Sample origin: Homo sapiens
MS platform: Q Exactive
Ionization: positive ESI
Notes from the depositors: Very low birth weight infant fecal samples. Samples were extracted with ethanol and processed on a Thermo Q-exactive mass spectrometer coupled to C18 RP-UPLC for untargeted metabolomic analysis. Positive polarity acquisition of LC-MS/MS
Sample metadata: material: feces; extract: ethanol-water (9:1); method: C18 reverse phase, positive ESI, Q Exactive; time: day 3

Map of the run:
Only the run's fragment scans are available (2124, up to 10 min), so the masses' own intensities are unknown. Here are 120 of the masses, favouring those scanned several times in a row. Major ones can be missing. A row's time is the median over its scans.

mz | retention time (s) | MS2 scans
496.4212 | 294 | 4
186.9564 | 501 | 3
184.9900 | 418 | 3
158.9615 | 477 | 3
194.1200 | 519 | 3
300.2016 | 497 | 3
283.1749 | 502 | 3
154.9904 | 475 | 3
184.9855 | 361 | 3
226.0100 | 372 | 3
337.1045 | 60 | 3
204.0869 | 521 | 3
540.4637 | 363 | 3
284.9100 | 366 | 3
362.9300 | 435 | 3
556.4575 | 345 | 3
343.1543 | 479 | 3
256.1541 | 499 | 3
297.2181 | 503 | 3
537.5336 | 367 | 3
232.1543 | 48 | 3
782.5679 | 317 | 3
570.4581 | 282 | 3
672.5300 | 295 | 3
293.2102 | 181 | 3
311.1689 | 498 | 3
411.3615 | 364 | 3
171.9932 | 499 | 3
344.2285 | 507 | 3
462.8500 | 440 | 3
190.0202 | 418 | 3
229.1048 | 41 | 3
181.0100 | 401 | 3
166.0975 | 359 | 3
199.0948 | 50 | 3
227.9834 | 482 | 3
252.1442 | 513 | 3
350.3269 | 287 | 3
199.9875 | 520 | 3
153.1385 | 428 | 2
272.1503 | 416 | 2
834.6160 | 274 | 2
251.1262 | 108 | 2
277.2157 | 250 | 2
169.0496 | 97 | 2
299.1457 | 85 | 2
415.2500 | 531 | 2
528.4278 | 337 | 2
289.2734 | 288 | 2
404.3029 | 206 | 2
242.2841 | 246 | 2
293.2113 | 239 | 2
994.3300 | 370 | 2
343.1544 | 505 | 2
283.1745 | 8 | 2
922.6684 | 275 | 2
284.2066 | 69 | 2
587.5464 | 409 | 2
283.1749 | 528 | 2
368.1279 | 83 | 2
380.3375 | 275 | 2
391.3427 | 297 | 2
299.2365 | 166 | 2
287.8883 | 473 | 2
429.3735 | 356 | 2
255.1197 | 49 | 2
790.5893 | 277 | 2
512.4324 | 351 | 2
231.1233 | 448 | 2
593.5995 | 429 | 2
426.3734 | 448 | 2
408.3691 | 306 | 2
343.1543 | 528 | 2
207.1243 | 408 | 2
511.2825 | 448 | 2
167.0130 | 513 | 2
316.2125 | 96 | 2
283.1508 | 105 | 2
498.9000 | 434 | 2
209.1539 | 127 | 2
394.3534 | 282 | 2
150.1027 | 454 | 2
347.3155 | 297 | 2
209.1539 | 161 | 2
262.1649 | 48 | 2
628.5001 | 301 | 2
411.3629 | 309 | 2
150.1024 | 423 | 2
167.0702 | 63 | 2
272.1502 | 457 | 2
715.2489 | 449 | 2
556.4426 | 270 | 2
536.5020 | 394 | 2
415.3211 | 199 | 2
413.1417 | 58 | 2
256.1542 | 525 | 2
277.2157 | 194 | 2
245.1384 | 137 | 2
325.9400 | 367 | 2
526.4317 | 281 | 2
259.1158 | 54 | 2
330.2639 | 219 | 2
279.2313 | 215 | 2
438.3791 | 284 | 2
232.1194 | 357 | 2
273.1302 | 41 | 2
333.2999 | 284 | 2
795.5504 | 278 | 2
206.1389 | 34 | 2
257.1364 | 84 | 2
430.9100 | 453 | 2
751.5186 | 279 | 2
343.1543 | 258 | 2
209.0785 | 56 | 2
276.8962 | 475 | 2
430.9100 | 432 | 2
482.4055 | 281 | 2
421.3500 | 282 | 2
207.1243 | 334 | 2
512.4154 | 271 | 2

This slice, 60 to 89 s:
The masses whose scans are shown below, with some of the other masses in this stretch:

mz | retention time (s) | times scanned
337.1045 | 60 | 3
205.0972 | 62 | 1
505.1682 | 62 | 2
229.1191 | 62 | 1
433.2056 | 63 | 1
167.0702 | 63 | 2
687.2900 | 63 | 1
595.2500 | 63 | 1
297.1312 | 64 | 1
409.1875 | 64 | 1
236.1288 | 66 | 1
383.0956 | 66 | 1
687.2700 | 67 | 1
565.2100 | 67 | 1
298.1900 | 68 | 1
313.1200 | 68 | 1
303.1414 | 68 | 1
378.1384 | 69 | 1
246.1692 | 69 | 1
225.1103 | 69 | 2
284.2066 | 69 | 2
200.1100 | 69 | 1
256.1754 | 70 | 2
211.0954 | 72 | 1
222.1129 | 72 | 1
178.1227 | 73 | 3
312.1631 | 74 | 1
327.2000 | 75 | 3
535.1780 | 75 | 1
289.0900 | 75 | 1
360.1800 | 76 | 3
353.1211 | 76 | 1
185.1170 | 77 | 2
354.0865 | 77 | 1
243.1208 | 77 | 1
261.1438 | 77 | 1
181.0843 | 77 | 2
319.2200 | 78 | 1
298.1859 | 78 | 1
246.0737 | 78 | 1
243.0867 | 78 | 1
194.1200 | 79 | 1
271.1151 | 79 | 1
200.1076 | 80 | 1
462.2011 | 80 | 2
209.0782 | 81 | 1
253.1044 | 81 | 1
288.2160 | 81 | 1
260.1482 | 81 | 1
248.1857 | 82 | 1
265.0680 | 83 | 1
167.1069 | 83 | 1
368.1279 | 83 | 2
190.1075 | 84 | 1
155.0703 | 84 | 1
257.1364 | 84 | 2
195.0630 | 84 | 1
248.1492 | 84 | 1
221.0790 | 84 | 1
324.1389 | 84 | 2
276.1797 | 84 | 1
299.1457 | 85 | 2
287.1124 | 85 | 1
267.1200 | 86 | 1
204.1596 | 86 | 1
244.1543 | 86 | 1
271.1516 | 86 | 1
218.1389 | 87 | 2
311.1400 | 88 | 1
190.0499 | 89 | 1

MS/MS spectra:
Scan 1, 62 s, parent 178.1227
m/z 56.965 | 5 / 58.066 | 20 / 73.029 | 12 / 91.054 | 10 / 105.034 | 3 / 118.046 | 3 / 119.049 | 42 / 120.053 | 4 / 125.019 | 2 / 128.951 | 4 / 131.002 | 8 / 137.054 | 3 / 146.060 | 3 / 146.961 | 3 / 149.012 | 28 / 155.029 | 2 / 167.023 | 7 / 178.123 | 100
Assigned ions: 119.049 C8H7O+, 91.054 C7H7+, 58.066 C3H8N+. [M]+ of C11H16NO; a weak lead is trimethyl(phenacyl)azanium, C[N+](C)(C)CC(=O)c1ccccc1 or something close to it.
Possible structures for C11H16NO [M]+ (probability):
trimethyl(phenacyl)azanium, C[N+](C)(C)CC(=O)c1ccccc1: 0.50
something else: 0.50

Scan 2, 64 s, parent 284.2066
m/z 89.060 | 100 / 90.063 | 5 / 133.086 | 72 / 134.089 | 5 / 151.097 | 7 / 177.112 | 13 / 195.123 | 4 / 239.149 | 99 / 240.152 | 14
Assigned ions: 239.149 C10H23O6+, 151.097 C6H15O4+, 133.086 C6H13O3+, 89.060 C4H9O2+. Tentatively 3,6,9,12,15-Pentaoxaheptadecan-1-ol, CCOCCOCCOCCOCCOCCO (C12H26O6, [M+NH4]+). Class: Organooxygen compounds.
Possible structures for C12H26O6 [M+NH4]+ (probability):
3,6,9,12,15-Pentaoxaheptadecan-1-ol, CCOCCOCCOCCOCCOCCO: 0.55
something else: 0.45

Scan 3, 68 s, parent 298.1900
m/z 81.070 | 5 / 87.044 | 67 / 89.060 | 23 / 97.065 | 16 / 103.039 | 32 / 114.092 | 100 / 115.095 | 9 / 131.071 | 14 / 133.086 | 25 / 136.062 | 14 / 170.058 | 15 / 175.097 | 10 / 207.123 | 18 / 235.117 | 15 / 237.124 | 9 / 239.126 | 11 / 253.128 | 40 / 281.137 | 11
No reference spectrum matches. No confident formula. Fragments with one fitting formula: 89.060 C4H9O2+, 87.044 C4H7O2+, 81.070 C6H9+. Commonly read as 89.060 (polyethylene glycol unit), though other structures fit.

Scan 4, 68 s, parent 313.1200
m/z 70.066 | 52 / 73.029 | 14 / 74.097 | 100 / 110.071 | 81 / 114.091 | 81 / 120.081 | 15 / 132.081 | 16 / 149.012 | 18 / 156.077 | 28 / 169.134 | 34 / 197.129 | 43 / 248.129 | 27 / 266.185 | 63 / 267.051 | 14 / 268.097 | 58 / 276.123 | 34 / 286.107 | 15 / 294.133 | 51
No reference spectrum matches. No confident formula. Fragments with one fitting formula: 132.081 C9H10N+, 120.081 C8H10N+, 74.097 C4H12N+, 73.029 C3H5O2+, 70.066 C4H8N+. Commonly read as 120.081 (phenylalanine immonium), 70.066 (proline immonium), though other structures fit.

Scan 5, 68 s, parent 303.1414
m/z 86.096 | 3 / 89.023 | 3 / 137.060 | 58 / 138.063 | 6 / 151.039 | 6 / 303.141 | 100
Fragments: 151.039 C8H7O3+, 137.060 C8H9O2+. Ion formula probably C12H24NaO7+.

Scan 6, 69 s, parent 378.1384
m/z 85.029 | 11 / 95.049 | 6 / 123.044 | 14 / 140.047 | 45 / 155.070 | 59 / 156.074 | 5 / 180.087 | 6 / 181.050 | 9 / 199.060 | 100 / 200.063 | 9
Assigned ions: 199.060 C9H11O5+, 155.070 C8H11O3+, 123.044 C7H7O2+. Glucosyringic acid, COc1cc(C(=O)O)cc(OC)c1OC1OC(CO)C(O)C(O)C1O or a close isomer (C15H20O10, [M+NH4]+). Class: Tannins.
Possible structures for C15H20O10 [M+NH4]+ (probability):
Glucosyringic acid, COc1cc(C(=O)O)cc(OC)c1OC1OC(CO)C(O)C(O)C1O: 0.40
Benzoic acid + 1O, 2MeO, O-Hex, COc1cc(C(=O)OC2OC(CO)C(O)C(O)C2O)cc(OC)c1O: 0.12
something else: 0.48

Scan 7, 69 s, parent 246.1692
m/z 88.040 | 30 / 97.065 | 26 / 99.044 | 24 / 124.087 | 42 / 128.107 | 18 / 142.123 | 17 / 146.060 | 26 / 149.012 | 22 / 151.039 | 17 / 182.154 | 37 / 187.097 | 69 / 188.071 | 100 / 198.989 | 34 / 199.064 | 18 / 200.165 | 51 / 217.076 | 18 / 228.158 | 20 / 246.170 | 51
Fragment formulas: 200.165 C11H22NO2+, 187.097 C9H15O4+. Ion formula probably C12H24NO4+.

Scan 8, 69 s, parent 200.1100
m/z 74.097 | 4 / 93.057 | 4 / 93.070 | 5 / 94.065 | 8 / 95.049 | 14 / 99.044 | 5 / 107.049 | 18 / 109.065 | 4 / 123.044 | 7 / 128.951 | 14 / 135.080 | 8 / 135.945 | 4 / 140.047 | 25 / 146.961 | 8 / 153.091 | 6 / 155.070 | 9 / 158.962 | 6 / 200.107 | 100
Fragment formulas: 107.049 C7H7O+, 95.049 C6H7O+. Likely formula C13H13NO ([M+H]+, ion C13H14NO+).

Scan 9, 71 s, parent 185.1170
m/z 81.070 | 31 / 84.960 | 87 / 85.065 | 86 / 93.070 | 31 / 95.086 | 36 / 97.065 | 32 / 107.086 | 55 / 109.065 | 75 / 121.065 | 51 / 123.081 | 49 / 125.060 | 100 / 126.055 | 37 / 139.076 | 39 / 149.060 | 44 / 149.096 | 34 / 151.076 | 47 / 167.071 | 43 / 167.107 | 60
Assigned product ions: 167.107 C10H15O2+, 125.060 C7H9O2+, 121.065 C8H9O+, 109.065 C7H9O+, 107.086 C8H11+, 85.065 C5H9O+. Likely formula C10H16O3 ([M+H]+, ion C10H17O3+).

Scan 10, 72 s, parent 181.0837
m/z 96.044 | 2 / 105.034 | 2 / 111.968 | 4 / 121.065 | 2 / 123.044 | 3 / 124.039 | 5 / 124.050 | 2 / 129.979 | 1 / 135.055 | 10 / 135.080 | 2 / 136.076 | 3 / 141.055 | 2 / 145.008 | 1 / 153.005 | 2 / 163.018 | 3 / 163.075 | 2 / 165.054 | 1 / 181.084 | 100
Ion formula probably C8H14NaO3+. A better scan would help confirm this.

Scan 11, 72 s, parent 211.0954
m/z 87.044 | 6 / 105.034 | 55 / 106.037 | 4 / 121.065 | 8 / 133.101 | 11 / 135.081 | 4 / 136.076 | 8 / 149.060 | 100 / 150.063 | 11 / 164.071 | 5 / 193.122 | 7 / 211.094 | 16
[M+H]+ of C11H14O4; a weak lead is 2-(2-Hydroxyethoxy)ethyl benzoate, O=C(OCCOCCO)c1ccccc1 or something close to it. Class: Benzene and substituted derivatives.
Possible structures for C11H14O4 [M+H]+ (probability):
2-(2-Hydroxyethoxy)ethyl benzoate, O=C(OCCOCCO)c1ccccc1: 0.42
something else: 0.58

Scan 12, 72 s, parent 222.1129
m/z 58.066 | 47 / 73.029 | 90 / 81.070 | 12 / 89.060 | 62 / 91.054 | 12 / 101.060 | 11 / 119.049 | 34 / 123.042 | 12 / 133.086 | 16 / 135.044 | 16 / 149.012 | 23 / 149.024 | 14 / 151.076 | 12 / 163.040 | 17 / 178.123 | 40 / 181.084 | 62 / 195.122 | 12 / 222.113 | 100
The ion is C12H16NO3+. A better scan would help confirm this.

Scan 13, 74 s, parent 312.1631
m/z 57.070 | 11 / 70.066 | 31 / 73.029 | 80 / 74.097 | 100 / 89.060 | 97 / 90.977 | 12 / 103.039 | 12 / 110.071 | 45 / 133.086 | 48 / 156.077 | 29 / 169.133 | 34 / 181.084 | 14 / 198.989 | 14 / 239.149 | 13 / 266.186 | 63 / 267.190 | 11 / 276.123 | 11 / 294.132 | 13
Fragment formulas: 74.097 C4H12N+, 73.029 C3H5O2+. Ion formula probably C16H26NO3S+.

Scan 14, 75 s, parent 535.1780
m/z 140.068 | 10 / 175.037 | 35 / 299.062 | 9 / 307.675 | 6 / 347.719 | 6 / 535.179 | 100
Likely formula C24H32O12 ([M+Na]+, ion C24H32NaO12+). A better scan would help confirm this.

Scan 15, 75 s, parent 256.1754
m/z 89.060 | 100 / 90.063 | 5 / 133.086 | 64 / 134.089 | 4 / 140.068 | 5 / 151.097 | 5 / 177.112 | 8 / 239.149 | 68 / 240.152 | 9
Assigned product ions: 239.149 C10H23O6+, 177.112 C8H17O4+, 151.097 C6H15O4+, 133.086 C6H13O3+, 89.060 C4H9O2+. pentaethylene glycol, OCCOCCOCCOCCOCCO; C10H22O6, [M+NH4]+. No standard was run. Class: Organooxygen compounds.
Possible structures for C10H22O6 [M+NH4]+ (probability):
pentaethylene glycol, OCCOCCOCCOCCOCCO: 0.91
something else: 0.09

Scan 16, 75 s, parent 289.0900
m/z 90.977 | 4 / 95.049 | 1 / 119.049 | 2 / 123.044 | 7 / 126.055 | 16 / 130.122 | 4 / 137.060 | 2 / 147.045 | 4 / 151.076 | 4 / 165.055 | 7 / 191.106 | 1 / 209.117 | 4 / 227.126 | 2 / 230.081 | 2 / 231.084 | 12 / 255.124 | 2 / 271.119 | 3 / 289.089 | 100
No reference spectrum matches. No confident formula.

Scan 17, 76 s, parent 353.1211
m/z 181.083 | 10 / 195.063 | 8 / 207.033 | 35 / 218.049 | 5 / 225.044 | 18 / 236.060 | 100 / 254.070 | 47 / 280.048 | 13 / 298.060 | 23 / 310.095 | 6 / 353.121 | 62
Ion formula probably C15H22NaO8+. A better scan would help confirm this. Some main peaks are unassigned, so the spectrum may be mixed.

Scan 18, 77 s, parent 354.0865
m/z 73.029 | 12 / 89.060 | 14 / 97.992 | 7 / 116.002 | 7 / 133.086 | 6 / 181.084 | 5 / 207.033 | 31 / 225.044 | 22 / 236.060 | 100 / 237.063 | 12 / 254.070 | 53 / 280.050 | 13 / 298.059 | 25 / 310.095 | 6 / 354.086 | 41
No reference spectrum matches. No confident formula. Neutral losses: C5H7NO3 to 225.044. Fragments with one fitting formula: 89.060 C4H9O2+, 73.029 C3H5O2+.

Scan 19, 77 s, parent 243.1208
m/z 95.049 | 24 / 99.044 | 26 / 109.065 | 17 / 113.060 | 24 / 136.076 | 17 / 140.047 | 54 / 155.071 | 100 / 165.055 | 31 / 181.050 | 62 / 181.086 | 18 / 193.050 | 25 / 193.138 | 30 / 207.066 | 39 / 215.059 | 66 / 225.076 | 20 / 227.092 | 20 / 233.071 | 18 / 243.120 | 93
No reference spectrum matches. No confident formula.

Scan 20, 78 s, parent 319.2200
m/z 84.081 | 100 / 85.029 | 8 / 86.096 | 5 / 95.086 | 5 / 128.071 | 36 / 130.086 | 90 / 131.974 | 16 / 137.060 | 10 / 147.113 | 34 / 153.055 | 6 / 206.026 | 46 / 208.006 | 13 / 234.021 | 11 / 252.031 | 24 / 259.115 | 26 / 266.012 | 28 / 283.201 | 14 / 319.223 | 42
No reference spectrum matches. No confident formula. Fragments with one fitting formula: 95.086 C7H11+, 85.029 C4H5O2+, 84.081 C5H10N+. Commonly read as 84.081 (lysine or pipecolate immonium), though other structures fit.

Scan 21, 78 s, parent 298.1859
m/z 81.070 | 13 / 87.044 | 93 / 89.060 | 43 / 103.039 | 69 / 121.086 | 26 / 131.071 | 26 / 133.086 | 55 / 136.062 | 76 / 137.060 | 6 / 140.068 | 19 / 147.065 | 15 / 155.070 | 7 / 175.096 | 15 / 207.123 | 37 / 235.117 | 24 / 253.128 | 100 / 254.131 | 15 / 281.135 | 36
Likely formula C12H24O7 ([M+NH4]+, ion C12H28NO7+). A better scan would help confirm this.

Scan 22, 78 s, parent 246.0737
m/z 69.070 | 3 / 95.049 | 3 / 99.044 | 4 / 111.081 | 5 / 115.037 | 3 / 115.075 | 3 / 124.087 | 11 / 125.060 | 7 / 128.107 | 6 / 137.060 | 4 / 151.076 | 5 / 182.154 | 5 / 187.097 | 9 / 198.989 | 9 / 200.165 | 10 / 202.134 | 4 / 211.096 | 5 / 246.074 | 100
Ion formula probably C11H13NNaO4+. A better scan would help confirm this.

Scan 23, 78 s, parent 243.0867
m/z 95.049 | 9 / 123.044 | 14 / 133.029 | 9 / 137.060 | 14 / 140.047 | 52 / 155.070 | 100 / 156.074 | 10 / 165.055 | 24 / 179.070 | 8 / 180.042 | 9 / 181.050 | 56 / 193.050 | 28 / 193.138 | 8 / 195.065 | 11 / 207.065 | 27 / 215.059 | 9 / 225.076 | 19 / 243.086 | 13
Likely formula C11H14O6 ([M+H]+, ion C11H15O6+). Class: Organooxygen compounds.
Possible structures for C11H14O6 [M+H]+ (probability):
2,3-dihydroxy-1-(4-hydroxy-3,5-dimethoxyphenyl)propan-1-one, COc1cc(C(=O)C(O)CO)cc(OC)c1O: 0.48
methyl 2-hydroxy-2-(4-hydroxy-3,5-dimethoxyphenyl)acetate, COC(=O)C(O)c1cc(OC)c(O)c(OC)c1: 0.04
something else: 0.48

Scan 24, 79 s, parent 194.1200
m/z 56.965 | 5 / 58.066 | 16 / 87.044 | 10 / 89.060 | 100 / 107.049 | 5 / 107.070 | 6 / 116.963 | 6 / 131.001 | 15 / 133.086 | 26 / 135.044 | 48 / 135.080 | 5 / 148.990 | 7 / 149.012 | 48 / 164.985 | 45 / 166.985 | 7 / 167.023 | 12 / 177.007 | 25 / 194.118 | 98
Assigned ions: 135.080 C9H11O+, 135.044 C8H7O2+, 107.049 C7H7O+, 87.044 C4H7O2+, 58.066 C3H8N+. Likely formula C11H15NO2 ([M+H]+, ion C11H16NO2+).

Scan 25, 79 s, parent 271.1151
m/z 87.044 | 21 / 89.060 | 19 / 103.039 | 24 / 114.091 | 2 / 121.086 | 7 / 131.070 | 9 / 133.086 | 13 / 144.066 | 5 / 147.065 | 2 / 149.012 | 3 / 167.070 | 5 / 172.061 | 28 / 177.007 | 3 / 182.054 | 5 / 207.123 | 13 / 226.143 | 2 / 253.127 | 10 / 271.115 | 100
Reads as magnesium adduct ion (MgC13H20O3Na+).

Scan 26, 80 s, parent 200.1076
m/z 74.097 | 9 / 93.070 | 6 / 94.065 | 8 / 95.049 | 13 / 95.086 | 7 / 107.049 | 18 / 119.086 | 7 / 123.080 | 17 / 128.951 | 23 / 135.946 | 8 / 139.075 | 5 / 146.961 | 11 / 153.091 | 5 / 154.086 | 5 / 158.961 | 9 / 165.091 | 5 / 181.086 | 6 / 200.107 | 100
Assigned ions: 123.080 C8H11O+, 107.049 C7H7O+, 95.049 C6H7O+, 94.065 C6H8N+. Likely formula C13H13NO ([M+H]+, ion C13H14NO+).

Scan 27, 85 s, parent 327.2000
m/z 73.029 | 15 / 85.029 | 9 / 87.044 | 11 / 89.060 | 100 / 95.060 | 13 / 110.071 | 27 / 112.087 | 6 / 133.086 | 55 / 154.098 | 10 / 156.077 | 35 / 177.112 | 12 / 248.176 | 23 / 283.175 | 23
Peaks explained: 133.086 C6H13O3+, 89.060 C4H9O2+. Tentatively heptaethylene glycol, OCCOCCOCCOCCOCCOCCOCCO (C14H30O8, [M+H]+). Class: Organooxygen compounds.
Possible structures for C14H30O8 [M+H]+ (probability):
heptaethylene glycol, OCCOCCOCCOCCOCCOCCOCCO: 0.55
something else: 0.45

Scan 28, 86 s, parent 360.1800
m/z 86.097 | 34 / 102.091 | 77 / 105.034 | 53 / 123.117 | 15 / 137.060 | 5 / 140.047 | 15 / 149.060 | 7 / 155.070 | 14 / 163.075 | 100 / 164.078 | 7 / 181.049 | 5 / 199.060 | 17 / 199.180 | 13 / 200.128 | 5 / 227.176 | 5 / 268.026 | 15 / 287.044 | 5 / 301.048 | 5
Ion formula probably C20H26NO5+.

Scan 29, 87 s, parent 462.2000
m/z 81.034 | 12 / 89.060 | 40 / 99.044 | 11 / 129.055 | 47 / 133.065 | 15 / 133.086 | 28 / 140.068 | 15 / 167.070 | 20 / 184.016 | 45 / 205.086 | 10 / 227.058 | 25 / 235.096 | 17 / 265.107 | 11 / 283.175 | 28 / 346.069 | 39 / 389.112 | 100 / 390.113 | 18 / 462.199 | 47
Ion formula probably C20H32NO11+. A better scan would help confirm this.

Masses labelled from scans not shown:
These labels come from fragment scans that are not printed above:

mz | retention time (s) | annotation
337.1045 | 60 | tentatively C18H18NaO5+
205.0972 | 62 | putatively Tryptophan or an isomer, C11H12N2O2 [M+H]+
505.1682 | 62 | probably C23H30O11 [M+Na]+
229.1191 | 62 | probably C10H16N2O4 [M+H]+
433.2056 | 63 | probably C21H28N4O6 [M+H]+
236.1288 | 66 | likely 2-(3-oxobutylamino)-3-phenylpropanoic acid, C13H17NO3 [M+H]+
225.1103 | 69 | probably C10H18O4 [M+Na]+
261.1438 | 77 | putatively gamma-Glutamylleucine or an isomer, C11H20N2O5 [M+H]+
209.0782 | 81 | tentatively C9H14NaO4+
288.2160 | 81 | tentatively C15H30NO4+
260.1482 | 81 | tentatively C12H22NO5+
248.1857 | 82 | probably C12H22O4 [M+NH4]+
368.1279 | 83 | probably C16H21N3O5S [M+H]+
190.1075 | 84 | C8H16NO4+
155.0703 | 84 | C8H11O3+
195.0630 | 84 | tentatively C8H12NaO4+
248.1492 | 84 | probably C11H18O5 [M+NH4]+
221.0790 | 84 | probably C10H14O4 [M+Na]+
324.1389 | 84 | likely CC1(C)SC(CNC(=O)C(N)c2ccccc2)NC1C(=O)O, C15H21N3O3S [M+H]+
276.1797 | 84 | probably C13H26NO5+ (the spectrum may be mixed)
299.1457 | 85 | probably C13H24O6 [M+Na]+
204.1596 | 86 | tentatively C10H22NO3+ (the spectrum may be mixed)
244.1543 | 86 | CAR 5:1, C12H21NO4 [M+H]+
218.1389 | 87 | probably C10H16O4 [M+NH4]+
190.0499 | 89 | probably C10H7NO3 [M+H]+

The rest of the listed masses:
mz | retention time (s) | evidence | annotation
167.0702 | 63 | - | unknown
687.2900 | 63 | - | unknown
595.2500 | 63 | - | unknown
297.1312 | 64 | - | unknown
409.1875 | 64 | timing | probably [2M+H]+ of the molecule that gives 205.0972 (putatively Tryptophan or an isomer)
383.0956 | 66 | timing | probably [M+Na]+ of the molecule that gives 378.1384 (Glucosyringic acid or an isomer)
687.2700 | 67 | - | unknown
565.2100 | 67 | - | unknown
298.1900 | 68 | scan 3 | unknown
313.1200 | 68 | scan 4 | unknown
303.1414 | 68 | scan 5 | tentatively C12H24NaO7+
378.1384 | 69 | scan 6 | Glucosyringic acid or an isomer, C15H20O10 [M+NH4]+
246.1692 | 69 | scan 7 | tentatively C12H24NO4+
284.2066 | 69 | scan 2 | tentatively 3,6,9,12,15-Pentaoxaheptadecan-1-ol, C12H26O6 [M+NH4]+, usually a lab contaminant
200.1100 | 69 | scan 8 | probably C13H13NO [M+H]+
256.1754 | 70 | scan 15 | pentaethylene glycol, C10H22O6 [M+NH4]+, usually a lab contaminant
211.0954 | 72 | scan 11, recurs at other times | tentatively 2-(2-Hydroxyethoxy)ethyl benzoate or an isomer, C11H14O4 [M+H]+, usually a lab contaminant (perhaps background, or a peak's tail)
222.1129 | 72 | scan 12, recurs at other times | probably C12H16NO3+ (perhaps background, or a peak's tail)
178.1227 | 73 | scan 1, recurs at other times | tentatively trimethyl(phenacyl)azanium or an isomer, C11H16NO [M]+ (perhaps background, or a peak's tail)
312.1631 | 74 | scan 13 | tentatively C16H26NO3S+
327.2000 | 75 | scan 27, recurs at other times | tentatively heptaethylene glycol, C14H30O8 [M+H]+, usually a lab contaminant (perhaps background, or a peak's tail)
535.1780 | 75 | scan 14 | probably C24H32O12 [M+Na]+
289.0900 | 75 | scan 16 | unknown
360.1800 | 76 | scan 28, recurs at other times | tentatively C20H26NO5+ (perhaps background, or a peak's tail)
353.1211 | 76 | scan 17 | tentatively C15H22NaO8+ (the spectrum may be mixed)
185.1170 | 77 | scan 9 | probably C10H16O3 [M+H]+
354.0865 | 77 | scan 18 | unknown
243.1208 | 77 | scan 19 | unknown
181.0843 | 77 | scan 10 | tentatively C8H14NaO3+
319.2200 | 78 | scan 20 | unknown
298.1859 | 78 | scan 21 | probably C12H24O7 [M+NH4]+, in a PEG-type series, so probably a contaminant
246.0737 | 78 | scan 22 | tentatively C11H13NNaO4+
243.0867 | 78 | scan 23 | probably C11H14O6 [M+H]+
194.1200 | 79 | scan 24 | probably C11H15NO2 [M+H]+
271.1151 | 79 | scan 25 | probably a magnesium adduct ion
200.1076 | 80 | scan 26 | probably C13H13NO [M+H]+
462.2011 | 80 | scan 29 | tentatively C20H32NO11+
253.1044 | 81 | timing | probably [M+Na]+ of the molecule that gives 248.1492 (C11H18O5)
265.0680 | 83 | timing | probably [M+Na]+ of the molecule that gives 243.0867 (C11H14O6)
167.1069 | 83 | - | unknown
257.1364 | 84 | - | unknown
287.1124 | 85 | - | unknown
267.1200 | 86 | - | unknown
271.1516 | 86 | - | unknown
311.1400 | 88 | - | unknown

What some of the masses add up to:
- At 62 s, 2 masses probably come from one molecule, putatively Tryptophan or an isomer (C11H12N2O2): 205.0972 [M+H]+ and 409.1875 [2M+H]+.
- At 69 s, 2 masses probably come from one molecule, Glucosyringic acid or an isomer (C15H20O10): 378.1384 [M+NH4]+ and 383.0956 [M+Na]+.
- At 78 s, 2 masses probably come from one molecule, C11H14O6: 243.0867 [M+H]+ and 265.0680 [M+Na]+.
- At 84 s, 2 masses probably come from one molecule, C11H18O5: 248.1492 [M+NH4]+ and 253.1044 [M+Na]+.